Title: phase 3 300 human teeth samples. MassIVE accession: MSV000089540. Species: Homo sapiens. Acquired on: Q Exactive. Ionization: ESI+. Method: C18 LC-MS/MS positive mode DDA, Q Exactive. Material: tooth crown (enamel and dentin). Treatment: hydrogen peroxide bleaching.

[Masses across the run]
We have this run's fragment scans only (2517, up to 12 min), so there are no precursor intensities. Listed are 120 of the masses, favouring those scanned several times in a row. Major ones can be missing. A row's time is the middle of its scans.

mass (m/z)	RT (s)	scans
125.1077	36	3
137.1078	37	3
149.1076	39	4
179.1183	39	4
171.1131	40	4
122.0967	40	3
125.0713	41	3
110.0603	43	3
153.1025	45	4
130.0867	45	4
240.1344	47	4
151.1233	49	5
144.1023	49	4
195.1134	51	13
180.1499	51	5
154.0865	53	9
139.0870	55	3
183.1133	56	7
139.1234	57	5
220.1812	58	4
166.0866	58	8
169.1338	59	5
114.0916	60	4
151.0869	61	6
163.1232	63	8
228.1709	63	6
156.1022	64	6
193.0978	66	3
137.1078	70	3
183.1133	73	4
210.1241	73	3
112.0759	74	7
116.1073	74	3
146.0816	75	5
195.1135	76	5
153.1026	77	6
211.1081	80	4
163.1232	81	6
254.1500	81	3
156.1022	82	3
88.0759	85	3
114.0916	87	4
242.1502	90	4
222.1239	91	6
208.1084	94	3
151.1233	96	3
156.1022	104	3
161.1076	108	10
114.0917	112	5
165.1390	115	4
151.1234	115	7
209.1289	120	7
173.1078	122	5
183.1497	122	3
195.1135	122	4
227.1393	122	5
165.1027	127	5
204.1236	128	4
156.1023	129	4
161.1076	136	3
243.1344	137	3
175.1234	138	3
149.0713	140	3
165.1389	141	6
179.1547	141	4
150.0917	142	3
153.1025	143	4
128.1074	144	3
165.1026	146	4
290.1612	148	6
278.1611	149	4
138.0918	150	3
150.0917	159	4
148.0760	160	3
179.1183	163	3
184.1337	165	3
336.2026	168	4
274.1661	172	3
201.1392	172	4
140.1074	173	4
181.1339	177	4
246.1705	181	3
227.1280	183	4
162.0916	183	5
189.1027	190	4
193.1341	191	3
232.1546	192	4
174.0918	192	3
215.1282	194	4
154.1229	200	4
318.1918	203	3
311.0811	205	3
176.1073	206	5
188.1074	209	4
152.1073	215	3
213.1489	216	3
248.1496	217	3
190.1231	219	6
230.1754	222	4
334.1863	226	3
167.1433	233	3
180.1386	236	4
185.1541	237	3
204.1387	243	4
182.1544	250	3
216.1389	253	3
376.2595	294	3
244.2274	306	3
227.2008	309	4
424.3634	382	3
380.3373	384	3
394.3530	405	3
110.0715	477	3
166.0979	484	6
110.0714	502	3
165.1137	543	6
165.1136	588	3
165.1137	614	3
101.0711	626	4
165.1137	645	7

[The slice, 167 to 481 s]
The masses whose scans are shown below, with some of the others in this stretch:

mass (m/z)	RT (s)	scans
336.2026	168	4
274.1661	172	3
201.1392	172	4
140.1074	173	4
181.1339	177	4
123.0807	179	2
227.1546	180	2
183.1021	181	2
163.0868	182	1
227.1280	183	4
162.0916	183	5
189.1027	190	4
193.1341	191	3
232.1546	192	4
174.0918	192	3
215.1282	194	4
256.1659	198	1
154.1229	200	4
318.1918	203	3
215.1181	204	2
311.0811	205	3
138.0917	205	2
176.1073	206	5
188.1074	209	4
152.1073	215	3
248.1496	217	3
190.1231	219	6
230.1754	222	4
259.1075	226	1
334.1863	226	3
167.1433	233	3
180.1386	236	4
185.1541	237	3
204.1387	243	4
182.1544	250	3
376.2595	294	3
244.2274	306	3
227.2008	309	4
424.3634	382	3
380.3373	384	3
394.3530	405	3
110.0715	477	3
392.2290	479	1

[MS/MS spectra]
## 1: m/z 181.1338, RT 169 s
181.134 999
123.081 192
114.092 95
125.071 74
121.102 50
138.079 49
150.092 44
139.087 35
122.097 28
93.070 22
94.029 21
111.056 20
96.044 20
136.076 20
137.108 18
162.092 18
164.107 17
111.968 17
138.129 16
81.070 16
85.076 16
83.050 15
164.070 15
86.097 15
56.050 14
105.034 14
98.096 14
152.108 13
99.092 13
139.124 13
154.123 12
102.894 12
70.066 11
Ion formula C10H17N2O+; adduct and structure open. Estimated probability 0.99.
Fragment ions:
- 56.050 C3H6N+ loss of C7H11NO
- 70.066 C4H8N+ loss of C6H9NO
- 81.070 C6H9+ loss of C4H8N2O
- 83.050 C5H7O+ loss of C5H10N2
- 85.076 C4H9N2+ loss of C6H8O
- 86.097 C5H12N+ loss of C5H5NO
- 93.070 C7H9+ loss of C3H8N2O
- 94.029 C5H4NO+ loss of C5H13N
- 96.044 C5H6NO+ loss of C5H11N
- 98.096 C6H12N+ loss of C4H5NO
- 99.092 C5H11N2+ loss of C5H6O
- 111.056 C5H7N2O+ loss of C5H10
- 114.092 C6H12NO+ loss of C4H5N
- 121.102 C9H13+ loss of CH4N2O
- 122.097 C8H12N+ loss of C2H5NO
- 123.081 C8H11O+ loss of C2H6N2
- 125.071 C6H9N2O+ loss of C4H8
- 136.076 C8H10NO+ loss of C2H7N
- 137.108 C8H13N2+ loss of C2H4O
- 138.079 C7H10N2O+•
- 138.129 C9H16N+ loss of HNCO
- 139.087 C7H11N2O+ loss of C3H6
- 139.124 C8H15N2+ loss of C2H2O
- 150.092 C9H12NO+ loss of CH5N
- 152.108 C9H14NO+ loss of CH3N
- 154.123 C9H16NO+ loss of HCN
- 164.107 C10H14NO+ loss of NH3
- 181.134 precursor

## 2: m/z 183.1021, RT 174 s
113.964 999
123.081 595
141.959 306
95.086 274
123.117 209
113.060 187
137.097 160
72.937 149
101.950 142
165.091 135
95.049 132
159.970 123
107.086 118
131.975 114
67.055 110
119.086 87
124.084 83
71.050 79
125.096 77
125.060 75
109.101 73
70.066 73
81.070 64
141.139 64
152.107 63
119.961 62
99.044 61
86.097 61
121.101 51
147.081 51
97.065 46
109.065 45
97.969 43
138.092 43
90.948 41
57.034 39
Ion C10H15O3+, likely [M+H]+ of C10H14O3; structure open. Estimated probability 0.80.
Fragment ions:
- 67.055 C5H7+ loss of C5H8O3
- 71.050 C4H7O+ loss of C6H8O2
- 81.070 C6H9+ loss of C4H6O3
- 95.049 C6H7O+ loss of C4H8O2
- 95.086 C7H11+ loss of C3H4O3
- 97.065 C6H9O+ loss of C4H6O2
- 99.044 C5H7O2+ loss of C5H8O
- 107.086 C8H11+ loss of C2H4O3
- 109.065 C7H9O+ loss of C3H6O2
- 109.101 C8H13+ loss of C2H2O3
- 113.060 C6H9O2+ loss of C4H6O
- 119.086 C9H11+ loss of CH2O2 + H2O
- 121.101 C9H13+ loss of CH2O3
- 123.081 C8H11O+ loss of C2H4O2
- 125.060 C7H9O2+ loss of C3H6O
- 125.096 C8H13O+ loss of C2H2O2
- 137.097 C9H13O+ loss of CH2O2
- 147.081 C10H11O+ loss of 2 H2O
- 165.091 C10H13O2+ loss of H2O

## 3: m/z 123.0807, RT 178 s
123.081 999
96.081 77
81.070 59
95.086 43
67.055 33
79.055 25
Ion C8H11O+, likely [M+H]+ of C8H10O; structure open. Estimated probability 0.99.
Fragment ions:
- 67.055 C5H7+ loss of C3H4O
- 79.055 C6H7+ loss of C2H4O
- 81.070 C6H9+ loss of C2H2O
- 95.086 C7H11+ loss of CO
- 123.081 precursor

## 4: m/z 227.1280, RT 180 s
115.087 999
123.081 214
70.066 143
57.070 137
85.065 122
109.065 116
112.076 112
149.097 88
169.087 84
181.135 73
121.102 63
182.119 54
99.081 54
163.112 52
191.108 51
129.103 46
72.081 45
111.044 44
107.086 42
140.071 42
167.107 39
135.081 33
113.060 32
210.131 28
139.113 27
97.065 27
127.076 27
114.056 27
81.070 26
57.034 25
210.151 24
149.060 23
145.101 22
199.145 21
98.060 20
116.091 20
Low-mass fragments fit 169.087 C9H13O3+, 163.112 C11H15O+, 149.097 C10H13O+, 123.081 C8H11O+, 121.102 C9H13+, 109.065 C7H9O+, 99.081 C6H11O+, 85.065 C5H9O+, 70.066 C4H8N+, 57.070 C4H9+. No formula scored well. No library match.

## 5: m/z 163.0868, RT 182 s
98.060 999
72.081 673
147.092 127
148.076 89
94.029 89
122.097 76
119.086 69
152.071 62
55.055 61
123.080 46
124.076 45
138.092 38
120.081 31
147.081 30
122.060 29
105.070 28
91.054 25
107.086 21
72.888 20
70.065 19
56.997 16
Tentative composition C9H11N2O+. Estimated probability 0.79.
Fragment ions:
- 55.055 C4H7+ loss of C5H4N2O
- 94.029 C5H4NO+ loss of C4H7N
- 98.060 C5H8NO+ loss of C4H3N
- 123.080 C8H11O+ loss of CN2
- 124.076 C7H10NO+ loss of C2HN

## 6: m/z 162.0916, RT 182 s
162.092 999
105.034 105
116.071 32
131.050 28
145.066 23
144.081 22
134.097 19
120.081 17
Ion C10H12NO+, likely [M+H]+ of C10H11NO; structure open. Estimated probability 0.73.
Fragment ions:
- 105.034 C7H5O+ loss of C3H7N
- 120.081 C8H10N+ loss of C2H2O
- 131.050 C9H7O+ loss of CH5N
- 134.097 C9H12N+ loss of CO
- 144.081 C10H10N+ loss of H2O
- 145.066 C10H9O+ loss of NH3
- 162.092 precursor

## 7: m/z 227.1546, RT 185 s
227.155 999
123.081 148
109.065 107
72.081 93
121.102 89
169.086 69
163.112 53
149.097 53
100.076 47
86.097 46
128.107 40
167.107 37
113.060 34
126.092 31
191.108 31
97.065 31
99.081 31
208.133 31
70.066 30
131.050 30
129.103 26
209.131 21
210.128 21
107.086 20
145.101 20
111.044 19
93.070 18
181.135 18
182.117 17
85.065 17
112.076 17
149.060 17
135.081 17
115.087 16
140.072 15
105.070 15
Ion C15H19N2+, likely [M+H]+ of C15H18N2; structure open.

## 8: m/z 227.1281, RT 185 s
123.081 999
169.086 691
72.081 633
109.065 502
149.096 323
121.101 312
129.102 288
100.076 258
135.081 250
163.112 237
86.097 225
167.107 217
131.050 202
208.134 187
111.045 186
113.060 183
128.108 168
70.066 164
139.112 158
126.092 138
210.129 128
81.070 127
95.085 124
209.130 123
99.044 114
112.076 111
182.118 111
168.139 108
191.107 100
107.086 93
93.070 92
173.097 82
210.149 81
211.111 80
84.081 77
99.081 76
Neutral losses: C2H4O2 to 167.107, CH2O2 + H2O to 163.112, C5H8O4 to 95.085, C6H10O4 to 81.070. Low-mass fragments fit 163.112 C11H15O+, 149.096 C10H13O+, 139.112 C9H15O+, 135.081 C9H11O+, 123.081 C8H11O+, 121.101 C9H13+, 113.060 C6H9O2+, 111.045 C6H7O2+, 109.065 C7H9O+, 107.086 C8H11+, 99.081 C6H11O+, 99.044 C5H7O2+, 95.085 C7H11+, 93.070 C7H9+, 86.097 C5H12N+, 84.081 C5H10N+, 81.070 C6H9+, 72.081 C4H10N+, 70.066 C4H8N+. Often a marker: 86.097 (leucine or isoleucine immonium), 70.066 (proline immonium); isomers are possible. No formula scored well. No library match.

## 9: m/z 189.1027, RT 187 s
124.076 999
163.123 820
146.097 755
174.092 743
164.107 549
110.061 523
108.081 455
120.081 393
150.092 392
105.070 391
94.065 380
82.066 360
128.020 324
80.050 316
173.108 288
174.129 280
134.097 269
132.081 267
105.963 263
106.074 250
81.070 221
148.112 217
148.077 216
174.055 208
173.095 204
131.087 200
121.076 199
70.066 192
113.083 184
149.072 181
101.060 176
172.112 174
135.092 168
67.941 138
Ion formula C11H13N2O+; adduct and structure open. This scan alone may not settle the call. Estimated probability 0.93.
Fragment ions:
- 70.066 C4H8N+ loss of C7H5NO
- 80.050 C5H6N+ loss of C6H7NO
- 81.070 C6H9+ loss of C5H4N2O
- 82.066 C5H8N+ loss of C6H5NO
- 94.065 C6H8N+ loss of C5H5NO
- 105.070 C8H9+ loss of C3H4N2O
- 108.081 C7H10N+ loss of C4H3NO
- 110.061 C6H8NO+ loss of C5H5N
- 120.081 C8H10N+ loss of C3H3NO
- 121.076 C7H9N2+ loss of C4H4O
- 124.076 C7H10NO+ loss of C4H3N
- 131.087 C10H11+ loss of CH2N2O
- 132.081 C9H10N+ loss of C2H3NO
- 134.097 C9H12N+ loss of C2HNO
- 135.092 C8H11N2+ loss of C3H2O
- 146.097 C10H12N+ loss of HNCO
- 148.077 C9H10NO+ loss of C2H3N
- 149.072 C8H9N2O+ loss of C3H4
- 150.092 C9H12NO+ loss of C2HN

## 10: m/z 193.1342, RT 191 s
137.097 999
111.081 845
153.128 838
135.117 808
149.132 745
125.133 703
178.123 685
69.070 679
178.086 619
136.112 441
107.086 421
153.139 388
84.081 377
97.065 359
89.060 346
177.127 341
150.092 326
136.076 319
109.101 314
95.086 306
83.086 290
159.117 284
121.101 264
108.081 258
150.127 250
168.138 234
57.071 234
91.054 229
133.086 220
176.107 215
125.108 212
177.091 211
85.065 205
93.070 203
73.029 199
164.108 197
Tentative composition C11H17N2O+. This scan alone may not settle the call. Estimated probability 0.82.
Fragment ions:
- 57.071 C4H9+ loss of C7H8N2O
- 69.070 C5H9+ loss of C6H8N2O
- 83.086 C6H11+ loss of C5H6N2O
- 84.081 C5H10N+ loss of C6H7NO
- 85.065 C5H9O+ loss of C6H8N2
- 91.054 C7H7+ loss of C4H10N2O
- 93.070 C7H9+ loss of C4H8N2O
- 95.086 C7H11+ loss of C4H6N2O
- 97.065 C6H9O+ loss of C5H8N2
- 107.086 C8H11+ loss of C3H6N2O
- 108.081 C7H10N+ loss of C4H7NO
- 109.101 C8H13+ loss of C3H4N2O
- 111.081 C7H11O+ loss of C4H6N2
- 121.101 C9H13+ loss of C2H4N2O
- 125.108 C7H13N2+ loss of C4H4O
- 125.133 C9H17+ loss of C2N2O
- 135.117 C10H15+ loss of CH2N2O
- 136.076 C8H10NO+ loss of C3H7N
- 136.112 C9H14N+ loss of C2H3NO
- 137.097 C9H13O+ loss of C2H4N2
- 150.092 C9H12NO+ loss of C2H5N
- 150.127 C10H16N+ loss of HNCO
- 153.128 C10H17O+ loss of CN2
- 164.108 C10H14NO+ loss of CH3N
- 176.107 C11H14NO+ loss of NH3
Chance of each structure for C11H16N2O [M+H]+:
- 14% Pozanicline, Cc1ncccc1OCC1CCCN1
- 86% something else

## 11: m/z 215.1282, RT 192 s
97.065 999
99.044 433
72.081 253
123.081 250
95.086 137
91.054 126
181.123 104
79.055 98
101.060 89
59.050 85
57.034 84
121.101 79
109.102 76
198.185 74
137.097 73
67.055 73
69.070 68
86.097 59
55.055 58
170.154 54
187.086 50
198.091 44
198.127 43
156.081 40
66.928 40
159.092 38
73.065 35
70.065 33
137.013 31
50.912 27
Ion C11H19O4+, likely [M+H]+ of C11H18O4; structure open. Estimated probability 0.71.
Fragment ions:
- 55.055 C4H7+ loss of C7H12O4
- 57.034 C3H5O+ loss of C8H14O3
- 59.050 C3H7O+ loss of C8H12O3
- 67.055 C5H7+ loss of C6H12O4
- 69.070 C5H9+ loss of C6H10O4
- 79.055 C6H7+ loss of C5H12O4
- 91.054 C7H7+
- 95.086 C7H11+ loss of C4H8O4
- 97.065 C6H9O+ loss of C5H10O3
- 99.044 C5H7O2+ loss of C6H12O2
- 101.060 C5H9O2+ loss of C6H10O2
- 109.102 C8H13+ loss of C3H6O4
- 121.101 C9H13+ loss of C2H6O4
- 123.081 C8H11O+ loss of C3H8O3
- 137.097 C9H13O+ loss of C2H6O3

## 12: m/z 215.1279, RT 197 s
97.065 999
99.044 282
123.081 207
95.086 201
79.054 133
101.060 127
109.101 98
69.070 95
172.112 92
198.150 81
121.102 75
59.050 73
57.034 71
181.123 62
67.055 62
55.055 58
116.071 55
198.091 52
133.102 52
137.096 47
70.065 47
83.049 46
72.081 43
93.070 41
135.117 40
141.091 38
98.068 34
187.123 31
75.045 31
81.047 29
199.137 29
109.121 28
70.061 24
Ranked ion formulas (unconfirmed): C11H19O4+ 0.79. If C11H19O4+: fragment formulas: 137.096 C9H13O+, 133.102 C10H13+, 123.081 C8H11O+, 121.102 C9H13+, 109.101 C8H13+, 101.060 C5H9O2+, 99.044 C5H7O2+, 97.065 C6H9O+, 95.086 C7H11+, 93.070 C7H9+, 83.049 C5H7O+, 79.054 C6H7+, 69.070 C5H9+, 67.055 C5H7+, 59.050 C3H7O+, 57.034 C3H5O+, 55.055 C4H7+. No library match.

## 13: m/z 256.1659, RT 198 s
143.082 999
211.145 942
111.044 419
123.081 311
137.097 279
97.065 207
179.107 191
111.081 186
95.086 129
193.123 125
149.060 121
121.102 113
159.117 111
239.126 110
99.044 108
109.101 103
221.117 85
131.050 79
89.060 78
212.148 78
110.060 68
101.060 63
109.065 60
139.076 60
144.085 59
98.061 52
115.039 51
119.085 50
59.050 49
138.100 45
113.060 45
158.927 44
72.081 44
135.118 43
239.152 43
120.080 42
Tentative composition C12H22N3O3+. Estimated probability 0.51.
Fragment ions:
- 59.050 C3H7O+ loss of C9H15N3O2
- 72.081 C4H10N+ loss of C8H12N2O3
- 95.086 C7H11+ loss of C5H11N3O3
- 97.065 C6H9O+ loss of C6H13N3O2
- 98.061 C5H8NO+ loss of C7H14N2O2
- 99.044 C5H7O2+ loss of C7H15N3O
- 101.060 C5H9O2+ loss of C7H13N3O
- 109.065 C7H9O+ loss of C5H13N3O2
- 109.101 C8H13+ loss of C4H9N3O3
- 110.060 C6H8NO+ loss of C6H14N2O2
- 111.044 C6H7O2+ loss of C6H15N3O
- 111.081 C7H11O+ loss of C5H11N3O2
- 113.060 C6H9O2+ loss of C6H13N3O
- 115.039 C5H7O3+ loss of C7H15N3
- 119.085 C9H11+ loss of C3H11N3O3
- 120.080 C8H10N+ loss of C4H12N2O3
- 121.102 C9H13+ loss of C3H9N3O3
- 123.081 C8H11O+ loss of C4H11N3O2
- 131.050 C9H7O+
- 135.118 C10H15+ loss of C2H7N3O3
- 137.097 C9H13O+ loss of C3H9N3O2
- 139.076 C8H11O2+ loss of C4H11N3O
- 143.082 C6H11N2O2+ loss of C6H11NO
- 149.060 C9H9O2+
- 179.107 C11H15O2+ loss of CH7N3O
- 211.145 C11H19N2O2+ loss of CH3NO

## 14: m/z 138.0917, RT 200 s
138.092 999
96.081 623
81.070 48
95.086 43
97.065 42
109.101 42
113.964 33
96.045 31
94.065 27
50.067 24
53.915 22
Tentatively 2-Acetyl-1-ethylpyrrole, CCn1cccc1C(C)=O (C8H11NO, [M+H]+). Estimated probability 0.53.
Fragment ions:
- 81.070 C6H9+ loss of C2H3NO
- 94.065 C6H8N+ loss of C2H4O
- 95.086 C7H11+ loss of HNCO
- 96.045 C5H6NO+ loss of C3H6
- 96.081 C6H10N+ loss of C2H2O
- 97.065 C6H9O+ loss of C2H3N
- 138.092 precursor
Chance of each structure for C8H11NO [M+H]+:
- 53% 2-Acetyl-1-ethylpyrrole, CCn1cccc1C(C)=O
- 47% something else

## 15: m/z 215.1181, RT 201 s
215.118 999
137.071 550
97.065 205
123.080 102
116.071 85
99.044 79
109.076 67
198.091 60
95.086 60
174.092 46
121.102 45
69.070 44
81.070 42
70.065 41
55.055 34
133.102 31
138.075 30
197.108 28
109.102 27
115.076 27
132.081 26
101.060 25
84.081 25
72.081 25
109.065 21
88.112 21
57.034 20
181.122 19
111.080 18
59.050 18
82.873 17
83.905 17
Tentatively Butrepyrazinone, Cc1nc(Cc2ccccc2)c(=O)[nH]c1C or a related isomer (C13H14N2O, [M+H]+). Estimated probability 0.51.
Fragment ions:
- 55.055 C4H7+ loss of C9H8N2O
- 69.070 C5H9+ loss of C8H6N2O
- 70.065 C4H8N+ loss of C9H7NO
- 72.081 C4H10N+ loss of C9H5NO
- 81.070 C6H9+ loss of C7H6N2O
- 84.081 C5H10N+ loss of C8H5NO
- 95.086 C7H11+ loss of C6H4N2O
- 97.065 C6H9O+ loss of C7H6N2
- 109.076 C6H9N2+ loss of C7H6O
- 121.102 C9H13+ loss of C4H2N2O
- 123.080 C8H11O+ loss of C5H4N2
- 132.081 C9H10N+ loss of C4H5NO
- 133.102 C10H13+ loss of C3H2N2O
- 137.071 C7H9N2O+ loss of C6H6
- 174.092 C11H12NO+ loss of C2H3N
- 197.108 C13H13N2+ loss of H2O
- 198.091 C13H12NO+ loss of NH3
- 215.118 precursor
Chance of each structure for C13H14N2O [M+H]+:
- 39% Butrepyrazinone, Cc1nc(Cc2ccccc2)c(=O)[nH]c1C
- 4% 5-benzyl-4,6-dimethyl-1H-pyrimidin-2-one, Cc1nc(=O)[nH]c(C)c1Cc1ccccc1
- 57% something else

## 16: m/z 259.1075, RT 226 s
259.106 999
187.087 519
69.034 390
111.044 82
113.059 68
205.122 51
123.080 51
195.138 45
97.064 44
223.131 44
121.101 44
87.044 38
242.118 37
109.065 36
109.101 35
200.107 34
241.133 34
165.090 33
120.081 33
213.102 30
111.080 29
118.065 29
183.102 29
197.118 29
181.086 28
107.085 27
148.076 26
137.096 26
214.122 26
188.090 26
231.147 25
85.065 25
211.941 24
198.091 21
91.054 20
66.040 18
Ranked ion formulas (unconfirmed): C14H15N2O3+ 0.77. If C14H15N2O3+: peaks explained: 213.102 C13H13N2O+, 200.107 C13H14NO+, 187.087 C11H11N2O+, 181.086 C10H13O3+, 148.076 C9H10NO+, 123.080 C8H11O+, 120.081 C8H10N+, 118.065 C8H8N+, 113.059 C6H9O2+, 111.080 C7H11O+, 111.044 C6H7O2+, 109.065 C7H9O+, 107.085 C8H11+, 97.064 C6H9O+, 87.044 C4H7O2+, 85.065 C5H9O+, 69.034 C4H5O+. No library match.

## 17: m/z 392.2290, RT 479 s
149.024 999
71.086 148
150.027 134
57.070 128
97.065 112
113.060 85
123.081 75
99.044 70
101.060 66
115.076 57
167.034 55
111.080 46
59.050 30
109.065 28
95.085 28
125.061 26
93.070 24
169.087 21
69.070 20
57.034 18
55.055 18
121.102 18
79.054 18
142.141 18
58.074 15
Tentative composition C18H34NO8+. Estimated probability 0.76.
Fragment ions:
- 57.070 C4H9+
- 71.086 C5H11+
- 97.065 C6H9O+
- 99.044 C5H7O2+
- 101.060 C5H9O2+
- 111.080 C7H11O+
- 113.060 C6H9O2+
- 115.076 C6H11O2+
- 123.081 C8H11O+
- 149.024 C8H5O3+
- 167.034 C8H7O4+

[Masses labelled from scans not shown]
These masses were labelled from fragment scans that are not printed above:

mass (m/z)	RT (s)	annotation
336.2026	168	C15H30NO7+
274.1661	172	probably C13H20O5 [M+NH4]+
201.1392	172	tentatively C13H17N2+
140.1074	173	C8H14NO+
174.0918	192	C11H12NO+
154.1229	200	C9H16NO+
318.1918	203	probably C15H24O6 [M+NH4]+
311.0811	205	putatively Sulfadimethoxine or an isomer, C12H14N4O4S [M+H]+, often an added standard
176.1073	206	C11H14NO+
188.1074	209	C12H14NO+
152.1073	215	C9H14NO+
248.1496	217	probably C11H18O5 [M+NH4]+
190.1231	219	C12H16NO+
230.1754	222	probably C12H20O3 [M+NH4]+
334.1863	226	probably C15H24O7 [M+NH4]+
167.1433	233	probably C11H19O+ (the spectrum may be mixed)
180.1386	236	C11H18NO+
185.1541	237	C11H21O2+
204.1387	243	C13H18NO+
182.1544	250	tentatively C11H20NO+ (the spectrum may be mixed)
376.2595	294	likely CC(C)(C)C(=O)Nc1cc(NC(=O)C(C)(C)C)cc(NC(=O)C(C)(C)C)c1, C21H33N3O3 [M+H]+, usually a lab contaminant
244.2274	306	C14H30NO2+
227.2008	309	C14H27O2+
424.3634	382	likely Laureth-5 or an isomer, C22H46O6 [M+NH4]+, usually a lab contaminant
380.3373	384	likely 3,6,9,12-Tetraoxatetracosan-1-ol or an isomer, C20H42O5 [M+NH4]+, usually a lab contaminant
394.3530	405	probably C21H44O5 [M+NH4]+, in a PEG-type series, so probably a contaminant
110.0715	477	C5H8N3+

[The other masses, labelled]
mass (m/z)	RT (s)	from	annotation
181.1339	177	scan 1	C10H17N2O+
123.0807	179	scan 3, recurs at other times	probably C8H10O [M+H]+ (perhaps background, or a peak's tail)
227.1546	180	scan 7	probably C15H18N2 [M+H]+
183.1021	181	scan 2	probably C10H14O3 [M+H]+
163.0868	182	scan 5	tentatively C9H11N2O+
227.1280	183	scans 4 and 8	unassigned
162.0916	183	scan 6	probably C10H11NO [M+H]+
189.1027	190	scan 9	probably C11H13N2O+
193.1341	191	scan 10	tentatively C11H17N2O+
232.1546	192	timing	probably [M+NH4]+ of the molecule that gives 215.1282 (C11H18O4)
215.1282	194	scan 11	probably C11H18O4 [M+H]+
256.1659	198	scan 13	tentatively C12H22N3O3+
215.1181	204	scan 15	tentatively Butrepyrazinone or an isomer, C13H14N2O [M+H]+
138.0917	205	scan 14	tentatively 2-Acetyl-1-ethylpyrrole, C8H11NO [M+H]+
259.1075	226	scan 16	unassigned
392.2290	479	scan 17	tentatively C18H34NO8+

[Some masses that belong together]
- At 194 s, 2 masses probably come from one molecule, C11H18O4: 215.1282 [M+H]+ and 232.1546 [M+NH4]+.